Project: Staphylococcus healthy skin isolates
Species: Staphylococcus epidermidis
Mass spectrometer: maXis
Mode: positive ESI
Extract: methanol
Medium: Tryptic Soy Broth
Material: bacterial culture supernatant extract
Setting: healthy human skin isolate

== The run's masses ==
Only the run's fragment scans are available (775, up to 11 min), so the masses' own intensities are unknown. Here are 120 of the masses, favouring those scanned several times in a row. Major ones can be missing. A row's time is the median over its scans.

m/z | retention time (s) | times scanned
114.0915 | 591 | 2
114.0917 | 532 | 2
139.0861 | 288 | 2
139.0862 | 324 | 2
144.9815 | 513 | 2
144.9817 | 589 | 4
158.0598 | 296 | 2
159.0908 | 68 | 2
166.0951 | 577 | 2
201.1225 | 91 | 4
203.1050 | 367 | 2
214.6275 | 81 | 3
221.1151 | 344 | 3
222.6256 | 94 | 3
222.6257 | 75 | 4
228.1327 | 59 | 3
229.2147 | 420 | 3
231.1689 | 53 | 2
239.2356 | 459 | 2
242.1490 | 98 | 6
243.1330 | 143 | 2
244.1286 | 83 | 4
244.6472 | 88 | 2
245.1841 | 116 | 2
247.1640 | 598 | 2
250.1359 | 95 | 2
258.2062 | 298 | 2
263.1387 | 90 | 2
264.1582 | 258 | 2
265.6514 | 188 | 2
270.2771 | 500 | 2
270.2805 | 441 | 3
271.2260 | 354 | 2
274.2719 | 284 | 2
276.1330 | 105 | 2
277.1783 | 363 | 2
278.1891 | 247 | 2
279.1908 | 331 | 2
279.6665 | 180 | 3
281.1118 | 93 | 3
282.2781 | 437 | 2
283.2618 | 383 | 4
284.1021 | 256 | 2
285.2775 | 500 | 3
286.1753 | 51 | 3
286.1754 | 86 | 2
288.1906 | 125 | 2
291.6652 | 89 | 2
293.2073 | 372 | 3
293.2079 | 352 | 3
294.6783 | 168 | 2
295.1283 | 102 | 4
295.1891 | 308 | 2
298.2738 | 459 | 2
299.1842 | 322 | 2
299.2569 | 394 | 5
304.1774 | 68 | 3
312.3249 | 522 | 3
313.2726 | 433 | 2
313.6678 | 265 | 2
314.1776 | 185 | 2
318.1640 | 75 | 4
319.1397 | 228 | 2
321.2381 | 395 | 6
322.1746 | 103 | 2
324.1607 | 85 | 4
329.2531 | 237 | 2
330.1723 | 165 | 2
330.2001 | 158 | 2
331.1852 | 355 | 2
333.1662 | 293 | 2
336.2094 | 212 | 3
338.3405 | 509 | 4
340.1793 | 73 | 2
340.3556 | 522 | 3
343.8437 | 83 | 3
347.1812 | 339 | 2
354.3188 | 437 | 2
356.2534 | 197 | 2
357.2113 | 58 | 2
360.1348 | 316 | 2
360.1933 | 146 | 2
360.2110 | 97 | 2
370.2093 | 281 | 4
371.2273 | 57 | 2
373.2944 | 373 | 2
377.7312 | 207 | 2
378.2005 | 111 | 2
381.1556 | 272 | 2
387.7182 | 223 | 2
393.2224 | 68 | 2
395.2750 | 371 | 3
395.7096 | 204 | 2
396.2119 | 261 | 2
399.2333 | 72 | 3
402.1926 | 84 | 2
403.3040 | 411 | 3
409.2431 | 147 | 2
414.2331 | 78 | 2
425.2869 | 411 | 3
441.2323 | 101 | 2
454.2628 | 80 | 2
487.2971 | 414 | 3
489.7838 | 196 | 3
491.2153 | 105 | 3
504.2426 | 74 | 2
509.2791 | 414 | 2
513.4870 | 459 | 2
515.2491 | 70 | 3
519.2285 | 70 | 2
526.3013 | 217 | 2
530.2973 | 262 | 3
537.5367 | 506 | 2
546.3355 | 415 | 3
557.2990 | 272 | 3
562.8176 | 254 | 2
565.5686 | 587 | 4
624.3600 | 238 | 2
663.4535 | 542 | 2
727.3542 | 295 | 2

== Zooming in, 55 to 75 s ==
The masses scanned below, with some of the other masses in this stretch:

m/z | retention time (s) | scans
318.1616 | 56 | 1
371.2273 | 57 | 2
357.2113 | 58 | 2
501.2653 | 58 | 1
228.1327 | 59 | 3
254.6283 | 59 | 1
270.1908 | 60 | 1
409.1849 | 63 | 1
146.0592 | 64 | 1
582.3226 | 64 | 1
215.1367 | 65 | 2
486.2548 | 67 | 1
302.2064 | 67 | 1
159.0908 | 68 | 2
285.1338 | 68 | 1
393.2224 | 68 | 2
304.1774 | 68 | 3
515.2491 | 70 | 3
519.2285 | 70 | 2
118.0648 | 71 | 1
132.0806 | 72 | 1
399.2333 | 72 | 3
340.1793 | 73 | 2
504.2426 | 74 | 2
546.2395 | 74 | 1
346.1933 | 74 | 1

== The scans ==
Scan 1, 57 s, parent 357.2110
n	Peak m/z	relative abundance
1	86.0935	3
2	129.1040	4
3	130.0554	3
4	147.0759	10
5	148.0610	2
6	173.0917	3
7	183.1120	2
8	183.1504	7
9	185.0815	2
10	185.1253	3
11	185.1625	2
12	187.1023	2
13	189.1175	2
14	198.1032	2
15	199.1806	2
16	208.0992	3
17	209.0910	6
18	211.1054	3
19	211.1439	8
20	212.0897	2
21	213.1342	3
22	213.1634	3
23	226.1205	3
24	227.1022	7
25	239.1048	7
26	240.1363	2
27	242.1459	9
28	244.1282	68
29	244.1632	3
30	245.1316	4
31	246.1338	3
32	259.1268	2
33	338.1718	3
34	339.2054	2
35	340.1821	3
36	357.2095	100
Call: Ion formula probably C16H29N4O5+.
Candidates for C16H28N4O5 [M+H]+, with the chance of each: Ile-Pro-Gln, CCC(C)C(N)C(=O)N1CCCC1C(=O)NC(CCC(N)=O)C(=O)O, p=0.31; Leu-Pro-Gln, CC(C)CC(N)C(=O)N1CCCC1C(=O)NC(CCC(N)=O)C(=O)O, p=0.05; other, p=0.64
Peak formulas, by exact mass: 357.2095: precursor; 244.1632: C11H22N3O3+ (loss of C5H7NO2); 244.1282: C10H18N3O4+ (loss of C6H11NO); 227.1022: C10H15N2O4+ (loss of C6H14N2O); 213.1342: C9H17N4O2+ (loss of C7H12O3); 211.1439: C11H19N2O2+ (loss of C5H10N2O3); 209.0910: C10H13N2O3+ (loss of C6H16N2O2); 183.1504: C10H19N2O+ (loss of C6H10N2O4); 147.0759: C5H11N2O3+

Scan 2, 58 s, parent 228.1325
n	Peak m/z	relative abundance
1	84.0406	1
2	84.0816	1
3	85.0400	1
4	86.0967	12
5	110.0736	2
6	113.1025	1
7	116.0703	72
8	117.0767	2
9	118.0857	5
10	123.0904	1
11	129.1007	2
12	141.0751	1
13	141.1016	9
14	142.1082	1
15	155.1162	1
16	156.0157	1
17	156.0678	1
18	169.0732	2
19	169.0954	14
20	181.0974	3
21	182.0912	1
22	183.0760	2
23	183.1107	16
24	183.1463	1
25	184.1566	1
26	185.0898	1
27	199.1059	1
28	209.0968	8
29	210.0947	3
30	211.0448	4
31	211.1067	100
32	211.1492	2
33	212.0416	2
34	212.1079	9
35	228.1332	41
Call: Likely formula C10H17N3O3 ([M+H]+, ion C10H18N3O3+).
Candidates for C10H17N3O3 [M+H]+, with the chance of each: Cordycedipeptide A, CCC(C)C1NC(=O)C(CC(N)=O)NC1=O, p=0.34; CC(C)CC1NC(=O)C(CC(N)=O)NC1=O, p=0.12; other, p=0.54
Peak formulas, by exact mass: 228.1332: precursor; 211.1067: C10H15N2O3+ (loss of NH3); 183.1107: C9H15N2O2+ (loss of CH3NO); 169.0954: C8H13N2O2+ (loss of C2H5NO); 141.1016: C7H13N2O+ (loss of C3H5NO2); 118.0857: C5H12NO2+ (loss of C5H6N2O); 116.0703: C5H10NO2+ (loss of C5H8N2O); 86.0967: C5H12N+ (loss of C5H6N2O3)

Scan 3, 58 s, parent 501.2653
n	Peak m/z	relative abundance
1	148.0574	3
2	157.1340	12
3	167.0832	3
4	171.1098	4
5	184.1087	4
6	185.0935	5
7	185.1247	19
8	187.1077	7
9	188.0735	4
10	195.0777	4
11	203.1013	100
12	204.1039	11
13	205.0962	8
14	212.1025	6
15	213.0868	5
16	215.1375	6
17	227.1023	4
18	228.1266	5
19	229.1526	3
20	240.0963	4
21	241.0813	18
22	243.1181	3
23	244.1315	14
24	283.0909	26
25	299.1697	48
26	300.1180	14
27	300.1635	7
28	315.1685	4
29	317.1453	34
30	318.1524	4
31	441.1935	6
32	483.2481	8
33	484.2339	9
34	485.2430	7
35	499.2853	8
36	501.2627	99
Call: Likely formula C21H36N6O8 ([M+H]+, ion C21H37N6O8+). A better scan would help confirm this.
Peak formulas, by exact mass: 501.2627: precursor; 484.2339: C21H34N5O8+ (loss of NH3); 441.1935: C19H29N4O8+ (loss of C2H8N2); 318.1524: C14H24NO7+ (loss of C7H13N5O); 317.1453: C12H21N4O6+ (loss of C9H16N2O2); 228.1266: C12H14N5+; 215.1375: C10H19N2O3+; 212.1025: C9H14N3O3+; 205.0962: C11H13N2O2+; 195.0777: C9H11N2O3+; 187.1077: C8H15N2O3+; 185.0935: C8H13N2O3+; 184.1087: C8H14N3O2+; 157.1340: C8H17N2O+

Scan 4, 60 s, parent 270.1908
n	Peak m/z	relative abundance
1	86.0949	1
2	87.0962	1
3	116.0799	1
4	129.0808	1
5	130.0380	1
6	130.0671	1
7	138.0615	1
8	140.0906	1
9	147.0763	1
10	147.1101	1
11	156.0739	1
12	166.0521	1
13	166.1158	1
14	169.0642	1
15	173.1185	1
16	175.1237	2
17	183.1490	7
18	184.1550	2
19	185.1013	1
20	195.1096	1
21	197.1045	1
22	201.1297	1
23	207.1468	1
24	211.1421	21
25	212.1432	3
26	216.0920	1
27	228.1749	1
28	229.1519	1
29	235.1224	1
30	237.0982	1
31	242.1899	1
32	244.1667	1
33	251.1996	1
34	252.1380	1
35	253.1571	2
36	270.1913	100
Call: Ion formula probably C12H24N5O2+. A better scan would help confirm this.
Candidates for C12H23N5O2 [M+H]+, with the chance of each: cyclo(L-Leu-Arg), CC(C)CC1NC(=O)C(CCCNC(=N)N)NC1=O, p=0.24; CCC(C)C1NC(=O)C(CCCNC(=N)N)NC1=O (in silico), p=0.03; other, p=0.73
Peak formulas, by exact mass: 270.1913: precursor; 183.1490: C10H19N2O+ (loss of C2H5N3O); 175.1237: C11H15N2+; 116.0799: C4H10N3O+ (loss of C8H14N2O)

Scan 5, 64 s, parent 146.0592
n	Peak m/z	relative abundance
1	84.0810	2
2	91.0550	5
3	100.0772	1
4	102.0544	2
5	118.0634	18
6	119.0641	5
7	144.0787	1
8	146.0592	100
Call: Ion formula C9H8NO+; adduct and structure open. A better scan would help confirm this.
Peak formulas, by exact mass: 146.0592: precursor; 118.0634: C8H8N+ (loss of CO); 91.0550: C7H7+ (loss of C2HNO)

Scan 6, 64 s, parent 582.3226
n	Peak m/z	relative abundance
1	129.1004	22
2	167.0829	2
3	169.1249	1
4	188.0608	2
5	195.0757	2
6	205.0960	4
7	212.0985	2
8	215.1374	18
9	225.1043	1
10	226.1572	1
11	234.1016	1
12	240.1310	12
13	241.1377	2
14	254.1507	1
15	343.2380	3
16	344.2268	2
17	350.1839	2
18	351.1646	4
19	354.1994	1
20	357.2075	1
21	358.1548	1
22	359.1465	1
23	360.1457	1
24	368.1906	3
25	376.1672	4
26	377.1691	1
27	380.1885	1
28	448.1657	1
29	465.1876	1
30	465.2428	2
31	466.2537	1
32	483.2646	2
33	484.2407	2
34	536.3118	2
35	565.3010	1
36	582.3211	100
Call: Likely formula C26H43N7O8 ([M+H]+, ion C26H44N7O8+).
Candidates for C26H43N7O8 [M+H]+, with the chance of each: CC(C)C(NC(=O)C1CCCN1C(=O)C(CCCCN)NC(=O)C(CCC(N)=O)NC(=O)C1CCC(=O)N1)C(=O)O (in silico), p=0.17; other, p=0.83
Peak formulas, by exact mass: 582.3211: precursor; 565.3010: C26H41N6O8+ (loss of NH3); 484.2407: C21H34N5O8+ (loss of C5H10N2); 360.1457: C19H22NO6+; 343.2380: C21H31N2O2+; 240.1310: C6H18N5O5+; 234.1016: C15H12N3+; 225.1043: C14H13N2O+; 205.0960: C11H13N2O2+; 195.0757: C9H11N2O3+; 167.0829: C8H11N2O2+

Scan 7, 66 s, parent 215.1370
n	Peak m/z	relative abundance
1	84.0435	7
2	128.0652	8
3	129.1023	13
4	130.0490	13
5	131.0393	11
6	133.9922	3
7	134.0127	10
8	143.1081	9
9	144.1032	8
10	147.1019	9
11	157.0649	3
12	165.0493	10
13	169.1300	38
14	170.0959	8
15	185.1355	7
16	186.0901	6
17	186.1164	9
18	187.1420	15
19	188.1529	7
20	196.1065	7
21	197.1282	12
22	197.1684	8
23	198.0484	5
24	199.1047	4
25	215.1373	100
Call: Ion formula C10H19N2O3+; adduct and structure open. A better scan would help confirm this.

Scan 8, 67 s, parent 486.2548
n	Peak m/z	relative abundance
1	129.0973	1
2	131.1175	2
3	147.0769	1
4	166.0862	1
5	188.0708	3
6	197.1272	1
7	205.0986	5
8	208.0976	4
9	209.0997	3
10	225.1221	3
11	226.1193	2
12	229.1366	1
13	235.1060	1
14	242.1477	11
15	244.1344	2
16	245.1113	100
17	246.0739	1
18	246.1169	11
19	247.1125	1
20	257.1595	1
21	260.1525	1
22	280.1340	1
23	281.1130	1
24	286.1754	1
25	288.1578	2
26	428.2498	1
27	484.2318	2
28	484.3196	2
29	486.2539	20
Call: Ion formula C21H36N5O8+; adduct and structure open.

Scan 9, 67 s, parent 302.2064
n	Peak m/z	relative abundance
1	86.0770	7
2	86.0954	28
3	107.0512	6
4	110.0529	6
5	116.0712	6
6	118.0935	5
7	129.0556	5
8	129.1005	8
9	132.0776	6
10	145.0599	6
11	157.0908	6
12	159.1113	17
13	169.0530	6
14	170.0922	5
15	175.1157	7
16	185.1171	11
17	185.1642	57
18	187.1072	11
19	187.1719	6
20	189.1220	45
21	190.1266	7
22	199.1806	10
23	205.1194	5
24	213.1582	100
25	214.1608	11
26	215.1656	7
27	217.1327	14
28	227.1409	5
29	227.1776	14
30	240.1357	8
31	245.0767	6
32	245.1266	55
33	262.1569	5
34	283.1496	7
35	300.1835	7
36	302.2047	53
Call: Ion formula probably C14H28N3O4+.
Peak formulas, by exact mass: 302.2047: precursor; 240.1357: C11H18N3O3+; 227.1776: C12H23N2O2+ (loss of C2H5NO2); 217.1327: C13H17N2O+; 213.1582: C11H21N2O2+ (loss of C3H7NO2); 205.1194: C8H17N2O4+ (loss of C6H11N); 199.1806: C11H23N2O+ (loss of C3H5NO3); 189.1220: C8H17N2O3+ (loss of C6H11NO); 187.1072: C8H15N2O3+ (loss of C6H13NO); 185.1642: C10H21N2O+ (loss of C4H7NO3); 185.1171: C10H17O3+ (loss of C4H11N3O); 170.0922: C7H12N3O2+ (loss of C7H16O2); 159.1113: C7H15N2O2+ (loss of C7H13NO2); 145.0599: C5H9N2O3+ (loss of C9H19NO); 132.0776: C4H10N3O2+ (loss of C10H18O2); 129.1005: C6H13N2O+ (loss of C8H15NO3); 129.0556: C6H9O3+ (loss of C8H19N3O); 116.0712: C5H10NO2+ (loss of C9H18N2O2); 86.0954: C5H12N+

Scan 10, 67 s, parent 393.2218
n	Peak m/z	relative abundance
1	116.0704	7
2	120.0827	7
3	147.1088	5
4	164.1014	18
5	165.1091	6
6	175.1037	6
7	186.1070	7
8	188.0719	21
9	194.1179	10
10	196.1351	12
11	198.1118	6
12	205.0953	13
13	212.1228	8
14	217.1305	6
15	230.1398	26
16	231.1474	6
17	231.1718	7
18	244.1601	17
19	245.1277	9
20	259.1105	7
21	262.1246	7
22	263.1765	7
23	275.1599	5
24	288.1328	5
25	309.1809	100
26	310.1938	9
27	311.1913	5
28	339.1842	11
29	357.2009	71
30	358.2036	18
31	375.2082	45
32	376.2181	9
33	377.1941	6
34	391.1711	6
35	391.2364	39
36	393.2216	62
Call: Ion formula probably C17H33N2O8+.
Peak formulas, by exact mass: 393.2216: precursor; 377.1941: C16H29N2O8+ (loss of CH4); 375.2082: C17H31N2O7+ (loss of H2O); 357.2009: C17H29N2O6+ (loss of 2 H2O); 309.1809: C16H25N2O4+; 275.1599: C12H23N2O5+ (loss of C5H10O3); 263.1765: C15H23N2O2+; 259.1105: C7H19N2O8+ (loss of C10H14); 245.1277: C14H17N2O2+; 231.1718: C11H23N2O3+ (loss of C6H10O5); 231.1474: C14H19N2O+; 230.1398: C11H20NO4+ (loss of C6H13NO4); 205.0953: C11H13N2O2+; 198.1118: C10H16NO3+ (loss of C7H17NO5); 196.1351: C11H18NO2+ (loss of C6H15NO6); 194.1179: C11H16NO2+; 188.0719: C11H10NO2+; 116.0704: C5H10NO2+

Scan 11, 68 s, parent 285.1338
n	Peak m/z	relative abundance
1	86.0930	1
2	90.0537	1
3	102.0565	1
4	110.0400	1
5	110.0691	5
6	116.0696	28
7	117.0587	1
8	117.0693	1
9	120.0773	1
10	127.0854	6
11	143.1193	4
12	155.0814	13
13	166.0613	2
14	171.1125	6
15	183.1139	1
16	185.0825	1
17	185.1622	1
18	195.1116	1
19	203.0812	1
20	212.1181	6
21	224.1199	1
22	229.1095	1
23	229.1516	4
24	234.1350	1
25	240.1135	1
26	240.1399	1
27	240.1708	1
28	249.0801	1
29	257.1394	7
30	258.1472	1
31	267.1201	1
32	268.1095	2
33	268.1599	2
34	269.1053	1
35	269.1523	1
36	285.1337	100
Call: [M+H]+ of C15H16N4O2; a weak lead is CYCLO(-HIS-PHE), O=C1NC(Cc2cnc[nH]2)C(=O)NC1Cc1ccccc1 or something close to it.
Peak formulas, by exact mass: 285.1337: precursor; 268.1095: C15H14N3O2+ (loss of NH3); 257.1394: C14H17N4O+ (loss of CO); 212.1181: C13H14N3+ (loss of C2H3NO2); 166.0613: C7H8N3O2+ (loss of C8H9N); 155.0814: C7H11N2O2+ (loss of C8H6N2); 127.0854: C6H11N2O+ (loss of C9H6N2O); 120.0773: C3H10N3O2+ (loss of C12H7N); 116.0696: C5H10NO2+ (loss of C10H7N3); 102.0565: C4H8NO2+ (loss of C11H9N3)

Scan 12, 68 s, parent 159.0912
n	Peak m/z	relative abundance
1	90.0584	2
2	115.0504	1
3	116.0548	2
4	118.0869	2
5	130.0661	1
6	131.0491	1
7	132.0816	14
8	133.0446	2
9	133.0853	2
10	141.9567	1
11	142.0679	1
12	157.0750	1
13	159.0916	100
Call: Likely formula C10H10N2 ([M+H]+, ion C10H11N2+).
Candidates for C10H10N2 [M+H]+, with the chance of each: 1,5-Naphthalenediamine, Nc1cccc2c(N)cccc12, p=0.39; 4-(3-aminophenyl)but-3-enenitrile, N#CCC=Cc1cccc(N)c1, p=0.12; 5,6,7,8-tetrahydroisoquinoline-5-carbonitrile, N#CC1CCCc2cnccc21, p=0.05; other, p=0.44
Peak formulas, by exact mass: 159.0916: precursor; 132.0816: C9H10N+ (loss of HCN); 130.0661: C9H8N+ (loss of CH3N)

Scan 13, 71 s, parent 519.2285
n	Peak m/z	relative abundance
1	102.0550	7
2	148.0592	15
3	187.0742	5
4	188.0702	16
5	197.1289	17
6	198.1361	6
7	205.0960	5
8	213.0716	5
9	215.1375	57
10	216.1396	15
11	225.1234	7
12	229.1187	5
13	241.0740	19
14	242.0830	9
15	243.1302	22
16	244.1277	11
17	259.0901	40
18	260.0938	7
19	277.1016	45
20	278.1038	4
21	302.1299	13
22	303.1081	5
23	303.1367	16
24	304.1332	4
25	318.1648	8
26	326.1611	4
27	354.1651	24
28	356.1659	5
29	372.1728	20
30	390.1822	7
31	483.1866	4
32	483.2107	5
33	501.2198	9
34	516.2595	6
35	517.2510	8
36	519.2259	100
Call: Likely formula C21H34N4O11 ([M+H]+, ion C21H35N4O11+).
Peak formulas, by exact mass: 519.2259: precursor; 501.2198: C21H33N4O10+ (loss of H2O); 483.2107: C21H31N4O9+ (loss of 2 H2O); 354.1651: C16H24N3O6+ (loss of C5H11NO5); 326.1611: C16H24NO6+ (loss of C5H11N3O5); 318.1648: C13H24N3O6+; 303.1367: C9H23N2O9+; 303.1081: C13H19O8+; 244.1277: C10H18N3O4+; 243.1302: C6H19N4O6+; 229.1187: C10H17N2O4+; 225.1234: C11H17N2O3+; 215.1375: C10H19N2O3+; 205.0960: C11H13N2O2+; 197.1289: C10H17N2O2+; 188.0702: C11H10NO2+; 187.0742: C12H11O2+; 148.0592: C5H10NO4+; 102.0550: C4H8NO2+

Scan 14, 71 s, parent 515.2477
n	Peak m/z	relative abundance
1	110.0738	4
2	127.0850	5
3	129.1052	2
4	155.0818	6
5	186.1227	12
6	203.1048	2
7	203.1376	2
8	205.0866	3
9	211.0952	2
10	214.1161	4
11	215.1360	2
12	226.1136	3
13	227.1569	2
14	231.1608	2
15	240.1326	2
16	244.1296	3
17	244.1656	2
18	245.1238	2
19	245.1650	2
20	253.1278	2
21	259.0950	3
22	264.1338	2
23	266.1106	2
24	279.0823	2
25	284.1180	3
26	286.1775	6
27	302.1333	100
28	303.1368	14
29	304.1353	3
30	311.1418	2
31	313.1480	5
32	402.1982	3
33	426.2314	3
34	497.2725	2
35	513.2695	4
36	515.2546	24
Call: Likely formula C21H34N6O9 ([M+H]+, ion C21H35N6O9+).
Candidates for C21H34N6O9 [M+H]+, with the chance of each: CC(C)C(NC(=O)C(N)CC(N)=O)C(=O)N1CCCC1C(=O)NCC(=O)NC(CCC(=O)O)C(=O)O (in silico), p=0.13; other, p=0.87
Peak formulas, by exact mass: 186.1227: C8H16N3O2+; 155.0818: C7H11N2O2+

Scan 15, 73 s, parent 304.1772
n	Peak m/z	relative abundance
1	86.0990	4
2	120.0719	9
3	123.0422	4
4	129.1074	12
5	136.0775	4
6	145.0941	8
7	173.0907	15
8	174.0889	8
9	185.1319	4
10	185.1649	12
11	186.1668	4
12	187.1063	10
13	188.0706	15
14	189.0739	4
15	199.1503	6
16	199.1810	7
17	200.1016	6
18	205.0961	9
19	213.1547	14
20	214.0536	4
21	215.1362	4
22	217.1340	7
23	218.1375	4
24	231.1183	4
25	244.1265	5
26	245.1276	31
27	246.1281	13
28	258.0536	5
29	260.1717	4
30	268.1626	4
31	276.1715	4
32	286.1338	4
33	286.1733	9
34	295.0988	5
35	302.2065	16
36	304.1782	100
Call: Ion formula probably C15H22N5O2+. A better scan would help confirm this.

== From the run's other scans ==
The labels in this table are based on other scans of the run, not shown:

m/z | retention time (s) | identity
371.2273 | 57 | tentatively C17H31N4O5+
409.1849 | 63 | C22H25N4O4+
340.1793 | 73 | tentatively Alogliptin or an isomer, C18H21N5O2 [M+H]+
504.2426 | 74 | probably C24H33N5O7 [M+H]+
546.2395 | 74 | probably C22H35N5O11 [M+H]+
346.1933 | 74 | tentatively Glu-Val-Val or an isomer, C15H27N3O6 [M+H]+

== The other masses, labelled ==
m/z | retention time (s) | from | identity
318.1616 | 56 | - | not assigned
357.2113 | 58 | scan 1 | tentatively C16H29N4O5+
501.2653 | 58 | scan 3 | probably C21H36N6O8 [M+H]+
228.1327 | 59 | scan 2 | probably C10H17N3O3 [M+H]+
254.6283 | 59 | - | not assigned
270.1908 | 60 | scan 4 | tentatively C12H24N5O2+
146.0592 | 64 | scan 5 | probably C9H8NO+
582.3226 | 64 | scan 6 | probably C26H43N7O8 [M+H]+
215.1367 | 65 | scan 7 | probably C10H19N2O3+
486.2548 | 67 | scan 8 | C21H36N5O8+
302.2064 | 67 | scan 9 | tentatively C14H28N3O4+
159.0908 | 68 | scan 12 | probably C10H10N2 [M+H]+
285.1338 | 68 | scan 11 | tentatively CYCLO(-HIS-PHE) or an isomer, C15H16N4O2 [M+H]+
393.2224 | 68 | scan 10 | tentatively C17H33N2O8+
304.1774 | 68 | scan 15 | tentatively C15H22N5O2+
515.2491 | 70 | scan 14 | probably C21H34N6O9 [M+H]+
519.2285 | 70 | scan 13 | probably C21H34N4O11 [M+H]+
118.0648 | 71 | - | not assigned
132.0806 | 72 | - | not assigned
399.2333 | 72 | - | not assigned